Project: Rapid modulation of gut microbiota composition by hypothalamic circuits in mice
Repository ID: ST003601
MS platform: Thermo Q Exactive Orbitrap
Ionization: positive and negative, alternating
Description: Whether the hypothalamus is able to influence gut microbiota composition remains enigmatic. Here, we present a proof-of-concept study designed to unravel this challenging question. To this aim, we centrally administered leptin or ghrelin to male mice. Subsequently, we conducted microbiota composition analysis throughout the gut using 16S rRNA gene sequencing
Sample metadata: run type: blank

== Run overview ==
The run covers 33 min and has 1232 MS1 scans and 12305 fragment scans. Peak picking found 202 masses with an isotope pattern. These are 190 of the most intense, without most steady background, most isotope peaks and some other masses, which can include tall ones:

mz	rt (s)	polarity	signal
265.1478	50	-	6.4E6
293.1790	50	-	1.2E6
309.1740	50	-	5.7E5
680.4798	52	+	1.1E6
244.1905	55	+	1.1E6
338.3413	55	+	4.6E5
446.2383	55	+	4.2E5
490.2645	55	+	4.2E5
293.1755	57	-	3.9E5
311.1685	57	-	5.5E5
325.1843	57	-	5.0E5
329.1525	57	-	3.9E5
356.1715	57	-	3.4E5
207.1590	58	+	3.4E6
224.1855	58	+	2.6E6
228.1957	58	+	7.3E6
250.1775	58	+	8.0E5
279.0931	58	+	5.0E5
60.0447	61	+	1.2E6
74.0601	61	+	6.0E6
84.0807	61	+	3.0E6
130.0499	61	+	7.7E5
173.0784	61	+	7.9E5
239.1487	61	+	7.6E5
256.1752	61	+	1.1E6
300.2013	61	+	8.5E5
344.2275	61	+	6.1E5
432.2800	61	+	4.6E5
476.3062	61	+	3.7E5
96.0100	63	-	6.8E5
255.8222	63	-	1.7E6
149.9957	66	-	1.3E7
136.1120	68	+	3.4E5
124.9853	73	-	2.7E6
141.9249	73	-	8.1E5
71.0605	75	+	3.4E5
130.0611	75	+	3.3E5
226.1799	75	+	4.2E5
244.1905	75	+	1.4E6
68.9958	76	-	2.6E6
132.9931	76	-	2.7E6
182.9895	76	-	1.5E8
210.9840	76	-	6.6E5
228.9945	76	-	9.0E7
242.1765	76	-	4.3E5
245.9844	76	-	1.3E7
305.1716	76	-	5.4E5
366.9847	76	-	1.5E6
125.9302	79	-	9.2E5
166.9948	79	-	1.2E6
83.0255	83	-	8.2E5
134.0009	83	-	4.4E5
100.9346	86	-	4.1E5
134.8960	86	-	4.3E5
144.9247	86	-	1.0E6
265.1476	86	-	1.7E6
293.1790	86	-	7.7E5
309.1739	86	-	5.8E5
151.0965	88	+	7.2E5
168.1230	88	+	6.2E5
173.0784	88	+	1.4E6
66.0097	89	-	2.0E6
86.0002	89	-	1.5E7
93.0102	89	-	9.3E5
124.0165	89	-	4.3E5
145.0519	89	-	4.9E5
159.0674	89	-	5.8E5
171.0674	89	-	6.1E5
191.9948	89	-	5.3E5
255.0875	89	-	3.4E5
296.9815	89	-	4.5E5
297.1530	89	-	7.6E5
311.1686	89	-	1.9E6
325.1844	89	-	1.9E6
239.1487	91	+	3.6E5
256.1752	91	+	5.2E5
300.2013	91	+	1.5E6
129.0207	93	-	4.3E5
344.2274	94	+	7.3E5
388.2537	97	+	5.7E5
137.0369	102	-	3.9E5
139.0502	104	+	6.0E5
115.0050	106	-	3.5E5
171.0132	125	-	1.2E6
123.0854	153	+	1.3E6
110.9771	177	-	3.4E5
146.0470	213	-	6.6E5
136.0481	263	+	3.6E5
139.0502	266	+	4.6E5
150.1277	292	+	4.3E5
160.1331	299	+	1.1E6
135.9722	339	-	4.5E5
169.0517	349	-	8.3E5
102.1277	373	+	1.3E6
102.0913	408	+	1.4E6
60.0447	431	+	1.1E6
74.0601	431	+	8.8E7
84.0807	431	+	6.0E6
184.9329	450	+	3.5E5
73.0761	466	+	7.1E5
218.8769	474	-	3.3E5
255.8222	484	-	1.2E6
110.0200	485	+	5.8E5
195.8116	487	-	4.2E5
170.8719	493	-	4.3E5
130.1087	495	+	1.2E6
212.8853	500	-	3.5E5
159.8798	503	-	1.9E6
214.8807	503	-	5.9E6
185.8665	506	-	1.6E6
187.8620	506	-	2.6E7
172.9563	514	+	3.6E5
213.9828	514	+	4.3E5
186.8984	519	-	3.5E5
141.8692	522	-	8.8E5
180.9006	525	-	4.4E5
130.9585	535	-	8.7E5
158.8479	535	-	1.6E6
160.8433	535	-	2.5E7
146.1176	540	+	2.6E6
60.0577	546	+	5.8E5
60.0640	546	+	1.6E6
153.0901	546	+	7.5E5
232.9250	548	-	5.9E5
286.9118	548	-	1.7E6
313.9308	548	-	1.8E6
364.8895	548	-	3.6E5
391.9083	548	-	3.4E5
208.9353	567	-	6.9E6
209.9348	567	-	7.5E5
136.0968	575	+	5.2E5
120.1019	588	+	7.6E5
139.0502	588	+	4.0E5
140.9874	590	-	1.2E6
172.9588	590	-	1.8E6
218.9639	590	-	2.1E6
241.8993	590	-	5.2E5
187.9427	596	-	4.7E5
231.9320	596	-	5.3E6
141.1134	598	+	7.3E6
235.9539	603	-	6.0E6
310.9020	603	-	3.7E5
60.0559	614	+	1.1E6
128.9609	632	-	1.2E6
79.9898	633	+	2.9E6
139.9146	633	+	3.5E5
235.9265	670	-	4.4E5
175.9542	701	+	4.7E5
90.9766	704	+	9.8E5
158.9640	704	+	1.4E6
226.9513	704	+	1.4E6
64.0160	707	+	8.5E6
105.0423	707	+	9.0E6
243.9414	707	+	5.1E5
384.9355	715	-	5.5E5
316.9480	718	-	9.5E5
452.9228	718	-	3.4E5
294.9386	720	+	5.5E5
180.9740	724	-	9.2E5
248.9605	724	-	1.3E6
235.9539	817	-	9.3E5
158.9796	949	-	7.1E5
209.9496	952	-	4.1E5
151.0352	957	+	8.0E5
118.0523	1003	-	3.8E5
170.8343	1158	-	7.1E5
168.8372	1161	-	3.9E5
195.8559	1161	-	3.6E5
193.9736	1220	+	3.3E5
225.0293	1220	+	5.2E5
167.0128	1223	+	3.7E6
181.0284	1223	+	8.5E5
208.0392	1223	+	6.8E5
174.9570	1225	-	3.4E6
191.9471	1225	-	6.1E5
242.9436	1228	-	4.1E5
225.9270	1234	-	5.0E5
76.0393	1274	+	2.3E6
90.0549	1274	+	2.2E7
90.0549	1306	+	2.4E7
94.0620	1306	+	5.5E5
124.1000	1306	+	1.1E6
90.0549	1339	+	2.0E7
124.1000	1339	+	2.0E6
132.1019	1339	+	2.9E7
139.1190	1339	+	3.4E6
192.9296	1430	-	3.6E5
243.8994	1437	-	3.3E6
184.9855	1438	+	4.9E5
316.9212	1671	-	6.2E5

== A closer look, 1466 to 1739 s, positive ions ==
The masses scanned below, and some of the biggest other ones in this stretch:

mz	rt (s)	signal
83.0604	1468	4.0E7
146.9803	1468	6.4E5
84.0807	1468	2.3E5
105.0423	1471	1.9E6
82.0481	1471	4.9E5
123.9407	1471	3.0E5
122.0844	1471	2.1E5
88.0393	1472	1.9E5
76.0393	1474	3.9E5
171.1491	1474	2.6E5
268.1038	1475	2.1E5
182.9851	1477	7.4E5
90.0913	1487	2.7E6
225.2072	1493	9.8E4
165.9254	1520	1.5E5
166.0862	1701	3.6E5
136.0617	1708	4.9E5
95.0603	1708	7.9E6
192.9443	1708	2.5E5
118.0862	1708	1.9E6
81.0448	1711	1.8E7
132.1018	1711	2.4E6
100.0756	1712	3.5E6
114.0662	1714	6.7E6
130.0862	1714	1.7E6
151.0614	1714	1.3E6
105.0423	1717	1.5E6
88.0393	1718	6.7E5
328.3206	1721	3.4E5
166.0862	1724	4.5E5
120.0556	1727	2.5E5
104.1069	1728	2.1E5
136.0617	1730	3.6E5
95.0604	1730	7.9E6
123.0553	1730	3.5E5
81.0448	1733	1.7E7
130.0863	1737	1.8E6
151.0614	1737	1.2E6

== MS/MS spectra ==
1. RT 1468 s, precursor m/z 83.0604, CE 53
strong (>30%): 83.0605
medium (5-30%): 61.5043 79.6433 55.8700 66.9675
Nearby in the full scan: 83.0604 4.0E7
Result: The ion is C4H7N2+. This scan alone may not settle the call.

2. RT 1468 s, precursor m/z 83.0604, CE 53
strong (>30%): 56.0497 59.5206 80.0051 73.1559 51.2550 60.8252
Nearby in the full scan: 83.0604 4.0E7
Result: Ion C4H7N2+, likely [M+H]+ of C4H6N2; structure open. Some main peaks are unassigned, so the spectrum may be mixed.

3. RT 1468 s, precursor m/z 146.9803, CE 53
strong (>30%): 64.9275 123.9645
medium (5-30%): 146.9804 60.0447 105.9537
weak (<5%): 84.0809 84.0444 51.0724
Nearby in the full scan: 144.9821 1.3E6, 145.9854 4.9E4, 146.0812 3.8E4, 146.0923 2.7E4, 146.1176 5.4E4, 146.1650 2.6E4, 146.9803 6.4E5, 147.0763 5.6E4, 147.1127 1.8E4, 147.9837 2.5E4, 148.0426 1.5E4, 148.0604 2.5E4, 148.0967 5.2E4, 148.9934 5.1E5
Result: Reads as inorganic or metal-containing ion. Estimated probability 0.80.

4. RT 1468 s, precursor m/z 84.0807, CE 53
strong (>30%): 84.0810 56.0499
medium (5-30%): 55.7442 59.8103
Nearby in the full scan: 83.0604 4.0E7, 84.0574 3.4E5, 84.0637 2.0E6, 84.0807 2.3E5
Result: Ion C5H10N+, likely [M+H]+ of C5H9N; structure open. This scan alone may not settle the call. Estimated probability 0.72. The spectrum may be mixed.
Chance of each structure for C5H9N [M+H]+: Pentanenitrile, CCCCC#N 0.14; 2-Methylbutyronitrile, CCC(C)C#N 0.07; none of these 0.79
Fragment ions: 56.0499 C3H6N+ (C2H4 lost); 84.0810 C5H10N+ (precursor)

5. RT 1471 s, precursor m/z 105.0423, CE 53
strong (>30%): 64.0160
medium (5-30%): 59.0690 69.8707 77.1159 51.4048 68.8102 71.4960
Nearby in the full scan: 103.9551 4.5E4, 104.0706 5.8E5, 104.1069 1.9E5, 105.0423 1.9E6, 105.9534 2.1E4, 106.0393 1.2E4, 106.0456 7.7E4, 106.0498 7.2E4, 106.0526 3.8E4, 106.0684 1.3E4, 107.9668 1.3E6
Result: Best ion formula, uncertain: C4H6N2Na+. Estimated probability 0.65.
Fragment ions: 64.0160 C2H3NNa+ (C2H3N lost)

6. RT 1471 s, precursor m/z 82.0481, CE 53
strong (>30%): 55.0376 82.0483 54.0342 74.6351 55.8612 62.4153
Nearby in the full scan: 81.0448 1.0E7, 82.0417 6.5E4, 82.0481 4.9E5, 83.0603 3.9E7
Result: The ion is C4H5N2+. The selected precursor is its M+1 isotope peak.

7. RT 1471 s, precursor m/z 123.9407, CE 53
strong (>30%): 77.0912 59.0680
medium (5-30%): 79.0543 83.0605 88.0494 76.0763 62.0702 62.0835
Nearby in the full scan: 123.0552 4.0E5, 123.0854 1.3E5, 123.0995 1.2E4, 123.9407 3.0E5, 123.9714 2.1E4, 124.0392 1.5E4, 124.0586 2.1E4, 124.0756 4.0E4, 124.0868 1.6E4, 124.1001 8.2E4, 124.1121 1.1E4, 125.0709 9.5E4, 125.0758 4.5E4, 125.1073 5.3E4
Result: No annotation.

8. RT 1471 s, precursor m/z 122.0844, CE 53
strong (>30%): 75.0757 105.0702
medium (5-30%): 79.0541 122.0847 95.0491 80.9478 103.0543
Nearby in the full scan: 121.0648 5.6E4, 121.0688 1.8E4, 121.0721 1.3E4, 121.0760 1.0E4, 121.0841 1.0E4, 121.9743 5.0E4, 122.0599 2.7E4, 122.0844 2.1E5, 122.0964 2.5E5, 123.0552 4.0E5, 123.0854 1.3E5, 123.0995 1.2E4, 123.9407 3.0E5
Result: Unassigned. The spectrum may be mixed.

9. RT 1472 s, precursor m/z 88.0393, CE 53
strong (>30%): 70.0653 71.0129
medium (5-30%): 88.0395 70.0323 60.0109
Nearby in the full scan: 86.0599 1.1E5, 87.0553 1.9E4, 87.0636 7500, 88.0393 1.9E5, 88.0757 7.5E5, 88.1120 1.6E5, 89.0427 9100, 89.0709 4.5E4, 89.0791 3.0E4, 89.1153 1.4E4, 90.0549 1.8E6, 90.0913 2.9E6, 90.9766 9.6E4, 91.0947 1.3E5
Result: The ion is C3H6NO2+. The spectrum may be mixed.

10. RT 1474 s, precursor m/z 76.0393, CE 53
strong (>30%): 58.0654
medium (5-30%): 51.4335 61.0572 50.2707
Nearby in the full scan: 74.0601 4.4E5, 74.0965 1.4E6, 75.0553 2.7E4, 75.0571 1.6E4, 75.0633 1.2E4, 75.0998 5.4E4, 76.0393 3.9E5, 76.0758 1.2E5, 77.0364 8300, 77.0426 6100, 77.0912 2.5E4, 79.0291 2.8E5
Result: The ion is C2H6NO2+. This scan alone may not settle the call. Some main peaks are unassigned, so the spectrum may be mixed.

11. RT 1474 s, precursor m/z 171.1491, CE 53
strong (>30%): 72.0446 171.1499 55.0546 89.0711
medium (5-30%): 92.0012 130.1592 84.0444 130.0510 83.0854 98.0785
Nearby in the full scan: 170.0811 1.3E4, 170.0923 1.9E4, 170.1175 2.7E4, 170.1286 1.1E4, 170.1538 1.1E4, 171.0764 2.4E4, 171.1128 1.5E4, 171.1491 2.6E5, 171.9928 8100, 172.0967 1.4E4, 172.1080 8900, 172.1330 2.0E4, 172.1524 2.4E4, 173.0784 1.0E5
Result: Tentatively 3-Cyclohexyl-1,1-dimethylurea, CN(C)C(=O)NC1CCCCC1 (C9H18N2O, [M+H]+). Estimated probability 0.59.
Chance of each structure for C9H18N2O [M+H]+: 3-Cyclohexyl-1,1-dimethylurea, CN(C)C(=O)NC1CCCCC1 0.59; N,N,4,4,6-pentamethyl-5,6-dihydro-1,3-oxazin-2-amine, CC1CC(C)(C)N=C(N(C)C)O1 0.10; none of these 0.31
Fragment ions: 55.0546 C4H7+; 72.0446 C3H6NO+ (C6H13N lost); 83.0854 C6H11+ (C3H8N2O lost); 84.0444 C4H6NO+ (C5H13N lost); 89.0711 C3H9N2O+ (C6H10 lost); 171.1499 C9H19N2O+ (precursor)

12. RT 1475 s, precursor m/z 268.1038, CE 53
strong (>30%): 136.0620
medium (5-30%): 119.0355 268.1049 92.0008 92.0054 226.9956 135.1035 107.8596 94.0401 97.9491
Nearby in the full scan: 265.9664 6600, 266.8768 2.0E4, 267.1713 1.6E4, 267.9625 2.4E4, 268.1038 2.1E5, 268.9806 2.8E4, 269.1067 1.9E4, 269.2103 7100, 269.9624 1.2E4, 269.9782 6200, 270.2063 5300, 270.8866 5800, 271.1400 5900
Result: Tentatively Adenosine, Nc1ncnc2c1ncn2C1OC(CO)C(O)C1O (C10H13N5O4, [M+H]+). Estimated probability 0.52.
Chance of each structure for C10H13N5O4 [M+H]+: Adenosine, Nc1ncnc2c1ncn2C1OC(CO)C(O)C1O 0.52; none of these 0.48
Fragment ions: 92.0008 C4N2O+•; 94.0401 C4H4N3+; 119.0355 C5H3N4+; 136.0620 C5H6N5+; 268.1049 C10H14N5O4+ (precursor)

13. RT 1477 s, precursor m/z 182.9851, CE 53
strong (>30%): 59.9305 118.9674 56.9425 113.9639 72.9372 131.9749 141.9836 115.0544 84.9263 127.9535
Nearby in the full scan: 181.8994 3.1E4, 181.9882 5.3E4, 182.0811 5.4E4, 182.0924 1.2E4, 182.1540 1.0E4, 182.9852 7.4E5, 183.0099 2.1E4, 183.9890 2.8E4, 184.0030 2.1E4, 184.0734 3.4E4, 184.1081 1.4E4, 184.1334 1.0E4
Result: Reads as inorganic or metal-containing ion. Estimated probability 0.80.

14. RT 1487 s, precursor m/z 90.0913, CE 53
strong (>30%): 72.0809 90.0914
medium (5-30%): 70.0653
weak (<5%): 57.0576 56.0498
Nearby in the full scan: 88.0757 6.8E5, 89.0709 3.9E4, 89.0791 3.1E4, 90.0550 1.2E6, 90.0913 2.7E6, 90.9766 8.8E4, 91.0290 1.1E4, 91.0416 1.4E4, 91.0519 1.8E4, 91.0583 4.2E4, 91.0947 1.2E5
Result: The ion is C4H12NO+. Estimated probability 1.00. Likely class: Organonitrogen compounds. Possibly formed in the source.
Fragment ions: 72.0809 C4H10N+ (H2O lost); 90.0914 C4H12NO+ (precursor)

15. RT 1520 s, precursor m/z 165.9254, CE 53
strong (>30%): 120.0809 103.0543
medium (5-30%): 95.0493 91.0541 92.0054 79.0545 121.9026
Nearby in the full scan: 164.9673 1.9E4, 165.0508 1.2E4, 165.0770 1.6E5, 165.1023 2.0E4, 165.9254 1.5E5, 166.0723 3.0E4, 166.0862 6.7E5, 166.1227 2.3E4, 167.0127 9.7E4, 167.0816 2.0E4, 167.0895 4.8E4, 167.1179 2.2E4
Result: No confident match or formula. The spectrum may be mixed.

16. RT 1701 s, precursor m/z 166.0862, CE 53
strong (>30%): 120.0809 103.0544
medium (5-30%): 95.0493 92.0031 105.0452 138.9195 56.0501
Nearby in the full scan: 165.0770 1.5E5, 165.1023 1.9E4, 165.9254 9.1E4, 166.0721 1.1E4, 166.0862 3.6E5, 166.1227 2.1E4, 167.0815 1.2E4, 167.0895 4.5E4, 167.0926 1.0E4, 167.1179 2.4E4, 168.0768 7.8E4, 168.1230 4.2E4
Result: C9H11NO2, seen as [M+H]+; assigned to Phenylalanine, NC(Cc1ccccc1)C(=O)O. Estimated probability 0.93. Likely class: Carboxylic acids and derivatives.
Chance of each structure for C9H11NO2 [M+H]+: Phenylalanine, NC(Cc1ccccc1)C(=O)O 0.93; none of these 0.07
Fragment ions: 56.0501 C3H6N+; 95.0493 C6H7O+ (C3H5NO lost); 103.0544 C8H7+ (CH5NO2 lost); 120.0809 C8H10N+ phenylalanine immonium

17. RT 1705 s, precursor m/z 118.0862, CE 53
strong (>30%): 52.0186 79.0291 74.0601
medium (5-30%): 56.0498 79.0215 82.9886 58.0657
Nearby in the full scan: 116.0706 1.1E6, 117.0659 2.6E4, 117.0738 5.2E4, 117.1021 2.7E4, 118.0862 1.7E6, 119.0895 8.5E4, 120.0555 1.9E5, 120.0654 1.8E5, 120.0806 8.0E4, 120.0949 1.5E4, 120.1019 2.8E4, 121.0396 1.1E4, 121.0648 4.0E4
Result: The ion is C5H12NO2+. Estimated probability 0.99.
Fragment ions: 52.0186 C3H2N+; 56.0498 C3H6N+ (C2H6O2 lost); 58.0657 C3H8N+ (C2H4O2 lost); 74.0601 C3H8NO+ (C2H4O lost)

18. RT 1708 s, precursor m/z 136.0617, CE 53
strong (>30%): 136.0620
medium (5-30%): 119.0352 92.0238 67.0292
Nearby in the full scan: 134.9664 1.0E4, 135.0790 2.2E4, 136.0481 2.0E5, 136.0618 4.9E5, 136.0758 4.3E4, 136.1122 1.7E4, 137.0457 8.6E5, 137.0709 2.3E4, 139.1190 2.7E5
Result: The ion is C5H6N5+. Estimated probability 1.00.
Fragment ions: 67.0292 C3H3N2+ (C2H3N3 lost); 92.0238 C4H2N3+ (CH4N2 lost); 119.0352 C5H3N4+ (NH3 lost); 136.0620 C5H6N5+ (precursor)

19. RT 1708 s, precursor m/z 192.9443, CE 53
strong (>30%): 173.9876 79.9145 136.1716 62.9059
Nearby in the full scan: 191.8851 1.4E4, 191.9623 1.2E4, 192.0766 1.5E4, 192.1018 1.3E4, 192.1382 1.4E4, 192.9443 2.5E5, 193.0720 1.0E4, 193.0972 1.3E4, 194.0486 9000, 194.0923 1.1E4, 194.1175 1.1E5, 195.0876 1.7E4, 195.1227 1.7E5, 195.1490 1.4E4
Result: Reads as inorganic or metal-containing ion. Estimated probability 0.65.

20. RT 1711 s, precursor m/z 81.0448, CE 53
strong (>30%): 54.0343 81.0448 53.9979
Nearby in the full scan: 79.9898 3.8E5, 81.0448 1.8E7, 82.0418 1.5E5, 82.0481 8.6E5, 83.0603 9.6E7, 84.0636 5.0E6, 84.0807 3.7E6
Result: Ion C4H5N2+, likely [M+H]+ of C4H4N2; structure open. Estimated probability 0.90.
Fragment ions: 54.0343 C3H4N+ (HCN lost); 81.0448 C4H5N2+ (precursor)

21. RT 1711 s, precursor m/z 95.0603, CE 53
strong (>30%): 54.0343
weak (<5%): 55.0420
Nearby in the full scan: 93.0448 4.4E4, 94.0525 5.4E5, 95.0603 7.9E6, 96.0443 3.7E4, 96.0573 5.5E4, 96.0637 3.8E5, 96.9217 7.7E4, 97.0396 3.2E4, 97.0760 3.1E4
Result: The ion is C5H7N2+. Possibly formed in the source. Estimated probability 1.00.
Fragment ions: 54.0343 C3H4N+ (C2H3N lost)

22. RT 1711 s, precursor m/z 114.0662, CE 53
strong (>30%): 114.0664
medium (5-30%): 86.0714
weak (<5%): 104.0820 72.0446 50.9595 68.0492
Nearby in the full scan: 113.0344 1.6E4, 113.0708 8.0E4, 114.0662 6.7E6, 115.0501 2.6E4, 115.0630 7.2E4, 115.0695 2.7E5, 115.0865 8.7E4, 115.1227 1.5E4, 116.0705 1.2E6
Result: The ion is C4H8N3O+. Estimated probability 1.00.
Chance of each structure: Creatinine, Cn1cc(O)nc1N as [M+H]+ 0.14; Creatine, CN(CC(=O)O)C(=N)N as [M+H-H2O]+ 0.12; none of these 0.74
Fragment ions: 72.0446 C3H6NO+ (CH2N2 lost); 86.0714 C3H8N3+ (CO lost); 114.0664 C4H8N3O+ (precursor)

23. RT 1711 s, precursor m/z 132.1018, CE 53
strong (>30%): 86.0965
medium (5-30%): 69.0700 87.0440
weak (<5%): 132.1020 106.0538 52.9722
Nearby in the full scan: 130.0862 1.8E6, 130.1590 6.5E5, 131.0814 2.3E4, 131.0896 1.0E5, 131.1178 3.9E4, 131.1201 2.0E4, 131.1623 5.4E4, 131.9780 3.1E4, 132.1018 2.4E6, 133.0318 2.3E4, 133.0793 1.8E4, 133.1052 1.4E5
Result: Ion C6H14NO2+, likely [M+H]+ of C6H13NO2; structure open. Estimated probability 0.99. Likely class: Carboxylic acids and derivatives.
Chance of each structure for C6H13NO2 [M+H]+: Leucine, CC(C)CC(N)C(=O)O 0.27; Isoleucine, CCC(C)C(N)C(=O)O 0.07; Norleucine, CCCCC(N)C(=O)O 0.03; none of these 0.63
Fragment ions: 69.0700 C5H9+ (CH5NO2 lost); 86.0965 C5H12N+ (CH2O2 lost); 87.0440 C4H7O2+ (C2H7N lost); 132.1020 C6H14NO2+ (precursor)

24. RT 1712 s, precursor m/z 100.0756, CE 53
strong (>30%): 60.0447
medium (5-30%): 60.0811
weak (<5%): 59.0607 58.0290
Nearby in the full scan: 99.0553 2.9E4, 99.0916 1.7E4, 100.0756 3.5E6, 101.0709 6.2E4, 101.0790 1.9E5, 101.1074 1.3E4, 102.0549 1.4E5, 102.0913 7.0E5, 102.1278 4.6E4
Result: The ion is C5H10NO+. Estimated probability 1.00.
Fragment ions: 60.0447 C2H6NO+ (C3H4 lost)

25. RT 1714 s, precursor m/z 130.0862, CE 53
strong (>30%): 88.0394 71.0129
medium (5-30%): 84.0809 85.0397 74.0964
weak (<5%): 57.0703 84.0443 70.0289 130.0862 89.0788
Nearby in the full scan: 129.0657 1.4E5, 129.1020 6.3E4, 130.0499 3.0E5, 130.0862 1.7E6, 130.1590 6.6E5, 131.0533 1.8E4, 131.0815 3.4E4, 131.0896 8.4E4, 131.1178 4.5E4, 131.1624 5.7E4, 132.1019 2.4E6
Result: Ion C6H12NO2+, likely [M+H]+ of C6H11NO2; structure open. Estimated probability 0.95.
Chance of each structure for C6H11NO2 [M+H]+: CC(C)NC(=O)C=CO (in silico) 0.09; 3-propoxyprop-2-enamide, CCCOC=CC(N)=O 0.03; 3-hydroxy-N-propylprop-2-enamide, CCCNC(=O)C=CO 0.03; none of these 0.85
Fragment ions: 57.0703 C4H9+ (C2H3NO2 lost); 71.0129 C3H3O2+ (C3H9N lost); 74.0964 C4H12N+ (C2O2 lost); 84.0443 C4H6NO+ (C2H6O lost); 84.0809 C5H10N+ (CH2O2 lost); 88.0394 C3H6NO2+ (C3H6 lost); 130.0862 C6H12NO2+ (precursor)

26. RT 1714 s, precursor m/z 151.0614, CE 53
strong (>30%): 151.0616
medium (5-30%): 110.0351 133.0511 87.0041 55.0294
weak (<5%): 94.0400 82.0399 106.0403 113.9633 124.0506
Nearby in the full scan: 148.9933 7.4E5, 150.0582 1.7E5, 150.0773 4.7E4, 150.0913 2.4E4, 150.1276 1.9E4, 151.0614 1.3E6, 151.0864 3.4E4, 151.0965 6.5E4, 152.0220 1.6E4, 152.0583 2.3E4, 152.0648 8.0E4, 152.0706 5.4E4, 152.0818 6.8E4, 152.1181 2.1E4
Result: The ion is C6H7N4O+. Estimated probability 1.00. Likely class: Imidazopyrimidines.
Fragment ions: 55.0294 C2H3N2+ (C4H4N2O lost); 82.0399 C3H4N3+ (C3H3NO lost); 94.0400 C4H4N3+ (C2H3NO lost); 106.0403 C5H4N3+ (CH3NO lost); 110.0351 C4H4N3O+ (C2H3N lost); 124.0506 C5H6N3O+ (HCN lost); 133.0511 C6H5N4+ (H2O lost); 151.0616 C6H7N4O+ (precursor)

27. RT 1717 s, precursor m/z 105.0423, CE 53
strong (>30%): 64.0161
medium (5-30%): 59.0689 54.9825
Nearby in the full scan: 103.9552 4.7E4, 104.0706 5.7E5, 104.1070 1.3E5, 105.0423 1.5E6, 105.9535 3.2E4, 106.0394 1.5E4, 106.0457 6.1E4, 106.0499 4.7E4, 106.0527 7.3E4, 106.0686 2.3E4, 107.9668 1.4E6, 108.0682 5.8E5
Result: The ion is C4H6N2Na+. Another ion of the same compound would help confirm this. Estimated probability 0.91.
Fragment ions: 64.0161 C2H3NNa+ (C2H3N lost)

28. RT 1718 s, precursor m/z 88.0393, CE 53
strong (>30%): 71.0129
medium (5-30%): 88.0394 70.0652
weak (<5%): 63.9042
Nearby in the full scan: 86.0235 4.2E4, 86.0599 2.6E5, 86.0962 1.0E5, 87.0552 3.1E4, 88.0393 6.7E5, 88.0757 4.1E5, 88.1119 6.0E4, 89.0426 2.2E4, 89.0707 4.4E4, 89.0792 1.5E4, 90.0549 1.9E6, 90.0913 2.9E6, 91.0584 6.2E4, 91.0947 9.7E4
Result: The ion is C3H6NO2+. Estimated probability 1.00.
Fragment ions: 71.0129 C3H3O2+ (NH3 lost); 88.0394 C3H6NO2+ (precursor)

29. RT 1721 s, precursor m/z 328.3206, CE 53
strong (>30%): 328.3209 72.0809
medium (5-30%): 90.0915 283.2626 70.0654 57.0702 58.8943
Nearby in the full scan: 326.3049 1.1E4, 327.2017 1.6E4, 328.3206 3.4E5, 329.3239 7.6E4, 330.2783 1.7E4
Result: Ion C20H42NO2+, likely [M+H]+ of C20H41NO2; structure open. Estimated probability 0.98. Likely class: Fatty Acyls.
Chance of each structure for C20H41NO2 [M+H]+: 2-(dimethylamino)ethyl hexadecanoate, CCCCCCCCCCCCCCCC(=O)OCCN(C)C 0.16; 1-(dimethylamino)ethyl hexadecanoate, CCCCCCCCCCCCCCCC(=O)OC(C)N(C)C 0.09; none of these 0.75
Fragment ions: 57.0702 C4H9+; 70.0654 C4H8N+; 72.0809 C4H10N+; 90.0915 C4H12NO+; 283.2626 C18H35O2+ (C2H7N lost); 328.3209 C20H42NO2+ (precursor)

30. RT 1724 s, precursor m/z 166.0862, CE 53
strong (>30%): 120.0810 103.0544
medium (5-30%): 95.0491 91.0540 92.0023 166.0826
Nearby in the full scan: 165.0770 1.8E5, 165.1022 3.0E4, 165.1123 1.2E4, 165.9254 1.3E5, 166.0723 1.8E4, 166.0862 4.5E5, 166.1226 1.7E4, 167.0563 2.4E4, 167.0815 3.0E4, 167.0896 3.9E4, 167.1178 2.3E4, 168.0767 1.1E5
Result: C9H11NO2, seen as [M+H]+; assigned to Phenylalanine, NC(Cc1ccccc1)C(=O)O. Estimated probability 0.94. Likely class: Carboxylic acids and derivatives.
Chance of each structure for C9H11NO2 [M+H]+: Phenylalanine, NC(Cc1ccccc1)C(=O)O 0.94; none of these 0.06
Fragment ions: 91.0540 C7H7+ benzyl/tropylium; 95.0491 C6H7O+ (C3H5NO lost); 103.0544 C8H7+ (CH5NO2 lost); 120.0810 C8H10N+ phenylalanine immonium

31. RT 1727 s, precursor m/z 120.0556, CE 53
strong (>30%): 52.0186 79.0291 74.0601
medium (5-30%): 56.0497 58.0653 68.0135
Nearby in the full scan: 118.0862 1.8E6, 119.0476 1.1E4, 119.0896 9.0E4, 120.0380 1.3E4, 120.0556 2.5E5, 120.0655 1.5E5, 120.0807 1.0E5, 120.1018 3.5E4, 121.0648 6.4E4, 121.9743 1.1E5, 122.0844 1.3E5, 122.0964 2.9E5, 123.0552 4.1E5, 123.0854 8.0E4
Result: The ion is C6H6N3+. Estimated probability 0.99.
Fragment ions: 52.0186 C3H2N+ (C3H4N2 lost); 79.0291 C4H3N2+ (C2H3N lost)

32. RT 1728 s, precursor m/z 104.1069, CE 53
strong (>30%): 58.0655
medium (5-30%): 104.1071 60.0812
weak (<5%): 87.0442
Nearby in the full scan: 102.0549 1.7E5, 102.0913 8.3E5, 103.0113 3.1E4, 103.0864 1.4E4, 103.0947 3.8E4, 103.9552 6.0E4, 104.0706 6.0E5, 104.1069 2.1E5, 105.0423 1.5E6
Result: The ion is C5H14NO+. Estimated probability 1.00. Likely class: Organonitrogen compounds.
Fragment ions: 58.0655 C3H8N+ (C2H6O lost); 60.0812 C3H10N+ (C2H4O lost); 104.1071 C5H14NO+ (precursor)

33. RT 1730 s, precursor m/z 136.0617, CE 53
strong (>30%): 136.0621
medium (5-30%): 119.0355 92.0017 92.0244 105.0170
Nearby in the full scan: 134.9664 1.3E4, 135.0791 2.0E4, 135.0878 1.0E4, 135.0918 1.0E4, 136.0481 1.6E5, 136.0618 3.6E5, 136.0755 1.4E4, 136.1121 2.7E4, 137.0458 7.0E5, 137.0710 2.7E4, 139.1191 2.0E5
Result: The ion is C5H6N5+. Estimated probability 1.00.
Fragment ions: 92.0244 C4H2N3+ (CH4N2 lost); 119.0355 C5H3N4+ (NH3 lost); 136.0621 C5H6N5+ (precursor)

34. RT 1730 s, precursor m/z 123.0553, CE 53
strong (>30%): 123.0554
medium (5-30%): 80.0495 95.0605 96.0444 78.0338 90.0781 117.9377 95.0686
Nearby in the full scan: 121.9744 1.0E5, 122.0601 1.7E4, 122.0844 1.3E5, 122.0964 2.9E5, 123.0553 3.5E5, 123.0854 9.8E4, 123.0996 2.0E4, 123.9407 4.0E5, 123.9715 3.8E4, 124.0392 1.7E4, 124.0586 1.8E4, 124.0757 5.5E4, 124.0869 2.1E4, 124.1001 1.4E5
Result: Ion C6H7N2O+, likely [M+H]+ of C6H6N2O; structure open. Estimated probability 0.95.
Chance of each structure for C6H6N2O [M+H]+: Nicotinamide, NC(=O)c1cccnc1 0.05; 2-amino-4-iminocyclohexa-2,5-dien-1-one, N=C1C=CC(=O)C(N)=C1 0.05; Isonicotinamide, NC(=O)c1ccncc1 0.05; 4,5-dihydro-1H-pyrrolo[3,4-b]pyrrol-6-one, O=C1NCc2cc[nH]c21 0.03; none of these 0.82
Fragment ions: 78.0338 C5H4N+ (CH3NO lost); 80.0495 C5H6N+ (HNCO lost); 95.0605 C5H7N2+ (CO lost); 96.0444 C5H6NO+ (HCN lost); 123.0554 C6H7N2O+ (precursor)

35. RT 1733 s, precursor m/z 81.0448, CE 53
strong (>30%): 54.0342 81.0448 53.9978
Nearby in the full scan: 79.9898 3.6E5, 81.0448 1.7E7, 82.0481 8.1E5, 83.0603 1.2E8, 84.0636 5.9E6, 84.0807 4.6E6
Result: Ion C4H5N2+, likely [M+H]+ of C4H4N2; structure open. Estimated probability 0.90.
Fragment ions: 54.0342 C3H4N+ (HCN lost); 81.0448 C4H5N2+ (precursor)

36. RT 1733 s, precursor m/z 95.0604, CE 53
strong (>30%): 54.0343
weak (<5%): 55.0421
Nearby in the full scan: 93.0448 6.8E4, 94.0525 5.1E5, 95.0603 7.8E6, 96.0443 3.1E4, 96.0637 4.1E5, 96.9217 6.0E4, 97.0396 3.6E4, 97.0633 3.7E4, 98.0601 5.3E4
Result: The ion is C5H7N2+. Estimated probability 1.00.
Fragment ions: 54.0343 C3H4N+ (C2H3N lost)

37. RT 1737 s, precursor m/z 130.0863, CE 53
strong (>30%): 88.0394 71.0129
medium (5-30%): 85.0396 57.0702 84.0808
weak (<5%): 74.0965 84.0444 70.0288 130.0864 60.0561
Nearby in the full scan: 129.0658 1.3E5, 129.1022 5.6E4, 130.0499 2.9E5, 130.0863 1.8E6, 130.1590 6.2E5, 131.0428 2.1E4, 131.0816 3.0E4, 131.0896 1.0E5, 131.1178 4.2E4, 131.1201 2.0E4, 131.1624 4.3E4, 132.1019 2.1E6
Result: Ion C6H12NO2+, likely [M+H]+ of C6H11NO2; structure open. Estimated probability 0.95.
Chance of each structure for C6H11NO2 [M+H]+: CC(C)NC(=O)C=CO (in silico) 0.09; 3-propoxyprop-2-enamide, CCCOC=CC(N)=O 0.03; 3-hydroxy-N-propylprop-2-enamide, CCCNC(=O)C=CO 0.03; none of these 0.85
Fragment ions: 57.0702 C4H9+ (C2H3NO2 lost); 71.0129 C3H3O2+ (C3H9N lost); 74.0965 C4H12N+ (C2O2 lost); 84.0808 C5H10N+ (CH2O2 lost); 88.0394 C3H6NO2+ (C3H6 lost); 130.0864 C6H12NO2+ (precursor)

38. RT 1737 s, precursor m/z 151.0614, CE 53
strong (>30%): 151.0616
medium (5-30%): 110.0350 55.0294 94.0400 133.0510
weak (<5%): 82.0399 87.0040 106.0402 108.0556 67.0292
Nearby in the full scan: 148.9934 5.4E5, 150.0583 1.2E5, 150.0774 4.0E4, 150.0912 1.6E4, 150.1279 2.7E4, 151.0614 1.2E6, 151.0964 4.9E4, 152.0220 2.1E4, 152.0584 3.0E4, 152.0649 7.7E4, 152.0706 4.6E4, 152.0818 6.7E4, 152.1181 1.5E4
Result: The ion is C6H7N4O+. Estimated probability 1.00. Likely class: Imidazopyrimidines.
Fragment ions: 55.0294 C2H3N2+ (C4H4N2O lost); 67.0292 C3H3N2+ (C3H4N2O lost); 82.0399 C3H4N3+ (C3H3NO lost); 94.0400 C4H4N3+ (C2H3NO lost); 106.0402 C5H4N3+ (CH3NO lost); 108.0556 C5H6N3+ (HNCO lost); 110.0350 C4H4N3O+ (C2H3N lost); 133.0510 C6H5N4+ (H2O lost); 151.0616 C6H7N4O+ (precursor)

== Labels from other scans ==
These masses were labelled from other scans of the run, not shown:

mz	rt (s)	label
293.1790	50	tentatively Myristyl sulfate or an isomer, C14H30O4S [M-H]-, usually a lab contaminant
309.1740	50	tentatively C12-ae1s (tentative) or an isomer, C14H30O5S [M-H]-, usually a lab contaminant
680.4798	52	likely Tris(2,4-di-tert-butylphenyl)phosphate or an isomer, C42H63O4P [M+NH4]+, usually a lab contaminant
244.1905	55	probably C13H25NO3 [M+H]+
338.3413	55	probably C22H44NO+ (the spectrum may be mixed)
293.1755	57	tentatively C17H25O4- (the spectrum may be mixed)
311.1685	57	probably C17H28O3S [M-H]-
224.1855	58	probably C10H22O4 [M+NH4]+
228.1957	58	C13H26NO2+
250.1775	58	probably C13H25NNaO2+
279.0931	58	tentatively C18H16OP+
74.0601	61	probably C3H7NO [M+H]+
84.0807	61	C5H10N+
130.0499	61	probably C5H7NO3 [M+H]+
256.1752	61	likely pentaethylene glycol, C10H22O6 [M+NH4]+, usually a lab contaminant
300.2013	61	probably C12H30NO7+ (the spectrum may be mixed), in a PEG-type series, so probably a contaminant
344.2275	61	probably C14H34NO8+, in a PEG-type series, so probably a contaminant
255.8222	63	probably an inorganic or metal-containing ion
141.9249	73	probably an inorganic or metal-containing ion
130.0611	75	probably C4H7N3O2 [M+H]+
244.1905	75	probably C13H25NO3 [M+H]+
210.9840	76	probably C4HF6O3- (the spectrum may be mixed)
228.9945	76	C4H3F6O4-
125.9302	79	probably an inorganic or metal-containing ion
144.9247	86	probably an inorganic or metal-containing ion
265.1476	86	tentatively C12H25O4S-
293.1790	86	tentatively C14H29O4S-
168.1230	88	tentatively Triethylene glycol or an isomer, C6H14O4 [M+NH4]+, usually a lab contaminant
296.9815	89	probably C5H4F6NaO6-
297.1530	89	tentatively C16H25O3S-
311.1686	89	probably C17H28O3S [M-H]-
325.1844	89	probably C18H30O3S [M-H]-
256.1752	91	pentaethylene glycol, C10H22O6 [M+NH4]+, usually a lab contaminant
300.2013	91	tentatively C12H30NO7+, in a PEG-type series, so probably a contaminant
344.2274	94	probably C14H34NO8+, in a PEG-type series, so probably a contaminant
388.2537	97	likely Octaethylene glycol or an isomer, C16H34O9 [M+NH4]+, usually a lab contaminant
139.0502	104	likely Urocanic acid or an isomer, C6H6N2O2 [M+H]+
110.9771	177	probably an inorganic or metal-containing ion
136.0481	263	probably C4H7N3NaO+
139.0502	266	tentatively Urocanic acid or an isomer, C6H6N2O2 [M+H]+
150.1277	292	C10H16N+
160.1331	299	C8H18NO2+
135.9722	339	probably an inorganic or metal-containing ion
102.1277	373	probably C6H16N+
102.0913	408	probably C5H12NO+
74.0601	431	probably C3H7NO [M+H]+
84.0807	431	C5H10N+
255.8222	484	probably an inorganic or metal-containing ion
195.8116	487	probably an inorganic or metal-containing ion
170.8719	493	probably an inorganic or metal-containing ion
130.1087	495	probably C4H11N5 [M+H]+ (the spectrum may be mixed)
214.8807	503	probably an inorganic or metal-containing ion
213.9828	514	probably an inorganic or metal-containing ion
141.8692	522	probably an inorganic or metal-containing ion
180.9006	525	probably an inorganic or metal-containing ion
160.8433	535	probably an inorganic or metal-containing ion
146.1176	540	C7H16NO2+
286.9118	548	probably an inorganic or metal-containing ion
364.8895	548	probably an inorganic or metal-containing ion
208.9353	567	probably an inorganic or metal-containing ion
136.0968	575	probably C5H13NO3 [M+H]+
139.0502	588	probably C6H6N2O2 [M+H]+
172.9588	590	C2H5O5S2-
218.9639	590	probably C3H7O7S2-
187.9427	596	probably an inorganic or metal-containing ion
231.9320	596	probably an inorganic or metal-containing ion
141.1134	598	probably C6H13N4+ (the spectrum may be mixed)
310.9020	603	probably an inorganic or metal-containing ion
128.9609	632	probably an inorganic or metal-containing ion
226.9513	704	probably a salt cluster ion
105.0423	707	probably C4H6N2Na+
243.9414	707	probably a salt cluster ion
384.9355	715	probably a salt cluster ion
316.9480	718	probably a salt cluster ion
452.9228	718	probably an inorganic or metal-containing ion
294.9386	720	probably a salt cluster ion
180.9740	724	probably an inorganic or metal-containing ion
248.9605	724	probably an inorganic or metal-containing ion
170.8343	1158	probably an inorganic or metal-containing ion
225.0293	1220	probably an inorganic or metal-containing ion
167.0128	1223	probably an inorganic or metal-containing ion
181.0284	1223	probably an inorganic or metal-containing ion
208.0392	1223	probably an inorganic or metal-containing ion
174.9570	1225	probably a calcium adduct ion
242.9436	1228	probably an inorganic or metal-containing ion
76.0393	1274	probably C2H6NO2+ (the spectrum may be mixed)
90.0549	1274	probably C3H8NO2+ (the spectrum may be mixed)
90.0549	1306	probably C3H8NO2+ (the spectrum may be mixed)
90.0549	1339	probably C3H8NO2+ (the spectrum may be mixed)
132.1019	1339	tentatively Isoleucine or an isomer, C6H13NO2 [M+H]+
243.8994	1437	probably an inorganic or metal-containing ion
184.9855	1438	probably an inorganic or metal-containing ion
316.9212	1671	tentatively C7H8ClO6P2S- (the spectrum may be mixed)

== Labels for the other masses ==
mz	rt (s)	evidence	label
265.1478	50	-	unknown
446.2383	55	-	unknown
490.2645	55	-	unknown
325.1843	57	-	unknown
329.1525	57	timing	probably [M+Cl]- of the molecule that gives 293.1755 (tentatively C17H26O4)
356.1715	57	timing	probably [M+NO3]- of the molecule that gives 293.1755 (tentatively C17H26O4)
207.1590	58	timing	probably [M+H]+ of the molecule that gives 224.1855 (C10H22O4)
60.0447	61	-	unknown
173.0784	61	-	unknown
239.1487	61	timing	probably [M+H]+ of the molecule that gives 256.1752 (likely pentaethylene glycol), usually a lab contaminant
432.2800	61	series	probably a PEG-type polymer or detergent, one of a series 44.026 Da apart in neutral mass
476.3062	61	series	probably a PEG-type polymer or detergent, one of a series 44.026 Da apart in neutral mass
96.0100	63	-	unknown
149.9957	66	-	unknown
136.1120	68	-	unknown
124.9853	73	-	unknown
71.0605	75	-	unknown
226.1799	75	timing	probably [M+H-H2O]+ of the molecule that gives 244.1905 (C13H25NO3)
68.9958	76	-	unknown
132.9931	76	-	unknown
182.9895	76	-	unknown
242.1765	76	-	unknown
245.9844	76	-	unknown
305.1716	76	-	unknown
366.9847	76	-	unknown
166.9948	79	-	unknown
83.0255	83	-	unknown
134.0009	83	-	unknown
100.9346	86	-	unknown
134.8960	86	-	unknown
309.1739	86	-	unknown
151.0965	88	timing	probably [M+H]+ of the molecule that gives 168.1230 (tentatively Triethylene glycol or an isomer), usually a lab contaminant
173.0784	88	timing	probably [M+Na]+ of the molecule that gives 168.1230 (tentatively Triethylene glycol or an isomer), usually a lab contaminant
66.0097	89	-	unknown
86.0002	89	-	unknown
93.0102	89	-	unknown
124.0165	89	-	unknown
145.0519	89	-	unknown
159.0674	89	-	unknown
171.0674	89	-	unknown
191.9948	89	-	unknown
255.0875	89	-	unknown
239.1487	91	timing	probably [M+H]+ of the molecule that gives 256.1752 (pentaethylene glycol), usually a lab contaminant
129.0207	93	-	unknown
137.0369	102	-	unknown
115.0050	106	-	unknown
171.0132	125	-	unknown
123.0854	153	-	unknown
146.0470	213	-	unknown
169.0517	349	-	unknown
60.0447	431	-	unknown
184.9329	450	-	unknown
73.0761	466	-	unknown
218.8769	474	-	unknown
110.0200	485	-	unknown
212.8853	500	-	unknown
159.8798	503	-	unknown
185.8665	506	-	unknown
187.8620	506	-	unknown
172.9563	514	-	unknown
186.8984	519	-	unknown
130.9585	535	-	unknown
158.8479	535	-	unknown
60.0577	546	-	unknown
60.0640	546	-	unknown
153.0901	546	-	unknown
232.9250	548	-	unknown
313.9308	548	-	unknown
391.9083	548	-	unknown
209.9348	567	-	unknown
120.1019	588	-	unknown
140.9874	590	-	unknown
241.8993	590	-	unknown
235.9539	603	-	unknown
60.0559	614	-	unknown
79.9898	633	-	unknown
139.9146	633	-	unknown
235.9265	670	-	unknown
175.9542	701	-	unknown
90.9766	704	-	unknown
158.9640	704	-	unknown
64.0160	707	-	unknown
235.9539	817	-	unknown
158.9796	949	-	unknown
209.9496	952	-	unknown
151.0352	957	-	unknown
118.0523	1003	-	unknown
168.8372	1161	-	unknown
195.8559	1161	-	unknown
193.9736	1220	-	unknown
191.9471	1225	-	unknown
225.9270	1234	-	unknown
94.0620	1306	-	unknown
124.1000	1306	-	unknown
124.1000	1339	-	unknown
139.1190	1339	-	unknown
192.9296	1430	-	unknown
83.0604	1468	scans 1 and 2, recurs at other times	probably C4H6N2 [M+H]+ (the spectrum may be mixed) (perhaps background, or a peak's tail)
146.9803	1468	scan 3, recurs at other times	probably an inorganic or metal-containing ion (perhaps background, or a peak's tail)
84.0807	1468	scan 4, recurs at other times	probably C5H9N [M+H]+ (the spectrum may be mixed) (perhaps background, or a peak's tail)
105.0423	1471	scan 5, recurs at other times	tentatively C4H6N2Na+ (perhaps background, or a peak's tail)
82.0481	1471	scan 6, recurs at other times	perhaps an isotope peak of C4H5N2+ (perhaps background, or a peak's tail)
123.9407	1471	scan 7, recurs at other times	unknown (perhaps background, or a peak's tail)
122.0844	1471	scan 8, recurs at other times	unknown (perhaps background, or a peak's tail)
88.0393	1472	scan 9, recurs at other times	probably C3H6NO2+ (the spectrum may be mixed) (perhaps background, or a peak's tail)
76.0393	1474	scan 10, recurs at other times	probably C2H6NO2+ (the spectrum may be mixed) (perhaps background, or a peak's tail)
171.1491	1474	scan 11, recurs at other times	tentatively 3-Cyclohexyl-1,1-dimethylurea, C9H18N2O [M+H]+ (perhaps background, or a peak's tail)
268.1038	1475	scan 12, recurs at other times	tentatively Adenosine, C10H13N5O4 [M+H]+ (perhaps background, or a peak's tail)
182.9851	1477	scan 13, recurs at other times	probably an inorganic or metal-containing ion (perhaps background, or a peak's tail)
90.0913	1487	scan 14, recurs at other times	C4H12NO+ (perhaps background, or a peak's tail)
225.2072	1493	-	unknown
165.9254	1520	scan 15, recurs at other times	unknown (perhaps background, or a peak's tail)
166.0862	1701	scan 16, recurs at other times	Phenylalanine, C9H11NO2 [M+H]+ (perhaps background, or a peak's tail)
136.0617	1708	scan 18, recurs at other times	C5H6N5+ (perhaps background, or a peak's tail)
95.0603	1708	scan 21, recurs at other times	C5H7N2+ (perhaps background, or a peak's tail)
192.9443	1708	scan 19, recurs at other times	probably an inorganic or metal-containing ion (perhaps background, or a peak's tail)
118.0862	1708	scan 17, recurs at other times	C5H12NO2+ (perhaps background, or a peak's tail)
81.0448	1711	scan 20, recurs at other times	probably C4H4N2 [M+H]+ (perhaps background, or a peak's tail)
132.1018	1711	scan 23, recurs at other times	probably C6H13NO2 [M+H]+ (perhaps background, or a peak's tail)
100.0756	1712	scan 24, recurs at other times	C5H10NO+ (perhaps background, or a peak's tail)
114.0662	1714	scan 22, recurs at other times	C4H8N3O+ (perhaps background, or a peak's tail)
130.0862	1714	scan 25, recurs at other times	probably C6H11NO2 [M+H]+ (perhaps background, or a peak's tail)
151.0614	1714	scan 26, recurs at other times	C6H7N4O+ (perhaps background, or a peak's tail)
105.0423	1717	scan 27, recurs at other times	probably C4H6N2Na+ (perhaps background, or a peak's tail)
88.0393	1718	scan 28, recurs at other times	C3H6NO2+ (perhaps background, or a peak's tail)
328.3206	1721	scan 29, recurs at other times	probably C20H41NO2 [M+H]+ (perhaps background, or a peak's tail)
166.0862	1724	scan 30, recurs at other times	Phenylalanine, C9H11NO2 [M+H]+ (perhaps background, or a peak's tail)
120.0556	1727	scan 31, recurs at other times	C6H6N3+ (perhaps background, or a peak's tail)
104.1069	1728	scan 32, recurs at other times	C5H14NO+ (perhaps background, or a peak's tail)
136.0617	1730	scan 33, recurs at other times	C5H6N5+ (perhaps background, or a peak's tail)
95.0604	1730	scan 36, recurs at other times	C5H7N2+ (perhaps background, or a peak's tail)
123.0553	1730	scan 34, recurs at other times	probably C6H6N2O [M+H]+ (perhaps background, or a peak's tail)
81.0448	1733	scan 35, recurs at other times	probably C4H4N2 [M+H]+ (perhaps background, or a peak's tail)
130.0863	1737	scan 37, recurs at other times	probably C6H11NO2 [M+H]+ (perhaps background, or a peak's tail)
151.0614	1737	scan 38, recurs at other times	C6H7N4O+ (perhaps background, or a peak's tail)

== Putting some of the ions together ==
- At 57 s, 3 masses probably come from one molecule, C17H26O4: 293.1755 [M-H]-, 329.1525 [M+Cl]- and 356.1715 [M+NO3]-.
- At 58 s, 2 masses probably come from one molecule, C10H22O4: 224.1855 [M+NH4]+ and 207.1590 [M+H]+.
- At 61 s, 2 masses probably come from one molecule, likely pentaethylene glycol (C10H22O6), usually a lab contaminant: 256.1752 [M+NH4]+ and 239.1487 [M+H]+.
- At 75 s, 2 masses probably come from one molecule, C13H25NO3: 244.1905 [M+H]+ and 226.1799 [M+H-H2O]+.
- At 88 s, 3 masses probably come from one molecule, tentatively Triethylene glycol or an isomer (C6H14O4), usually a lab contaminant: 168.1230 [M+NH4]+, 151.0965 [M+H]+ and 173.0784 [M+Na]+.
- At 91 s, 2 masses probably come from one molecule, pentaethylene glycol (C10H22O6), usually a lab contaminant: 256.1752 [M+NH4]+ and 239.1487 [M+H]+.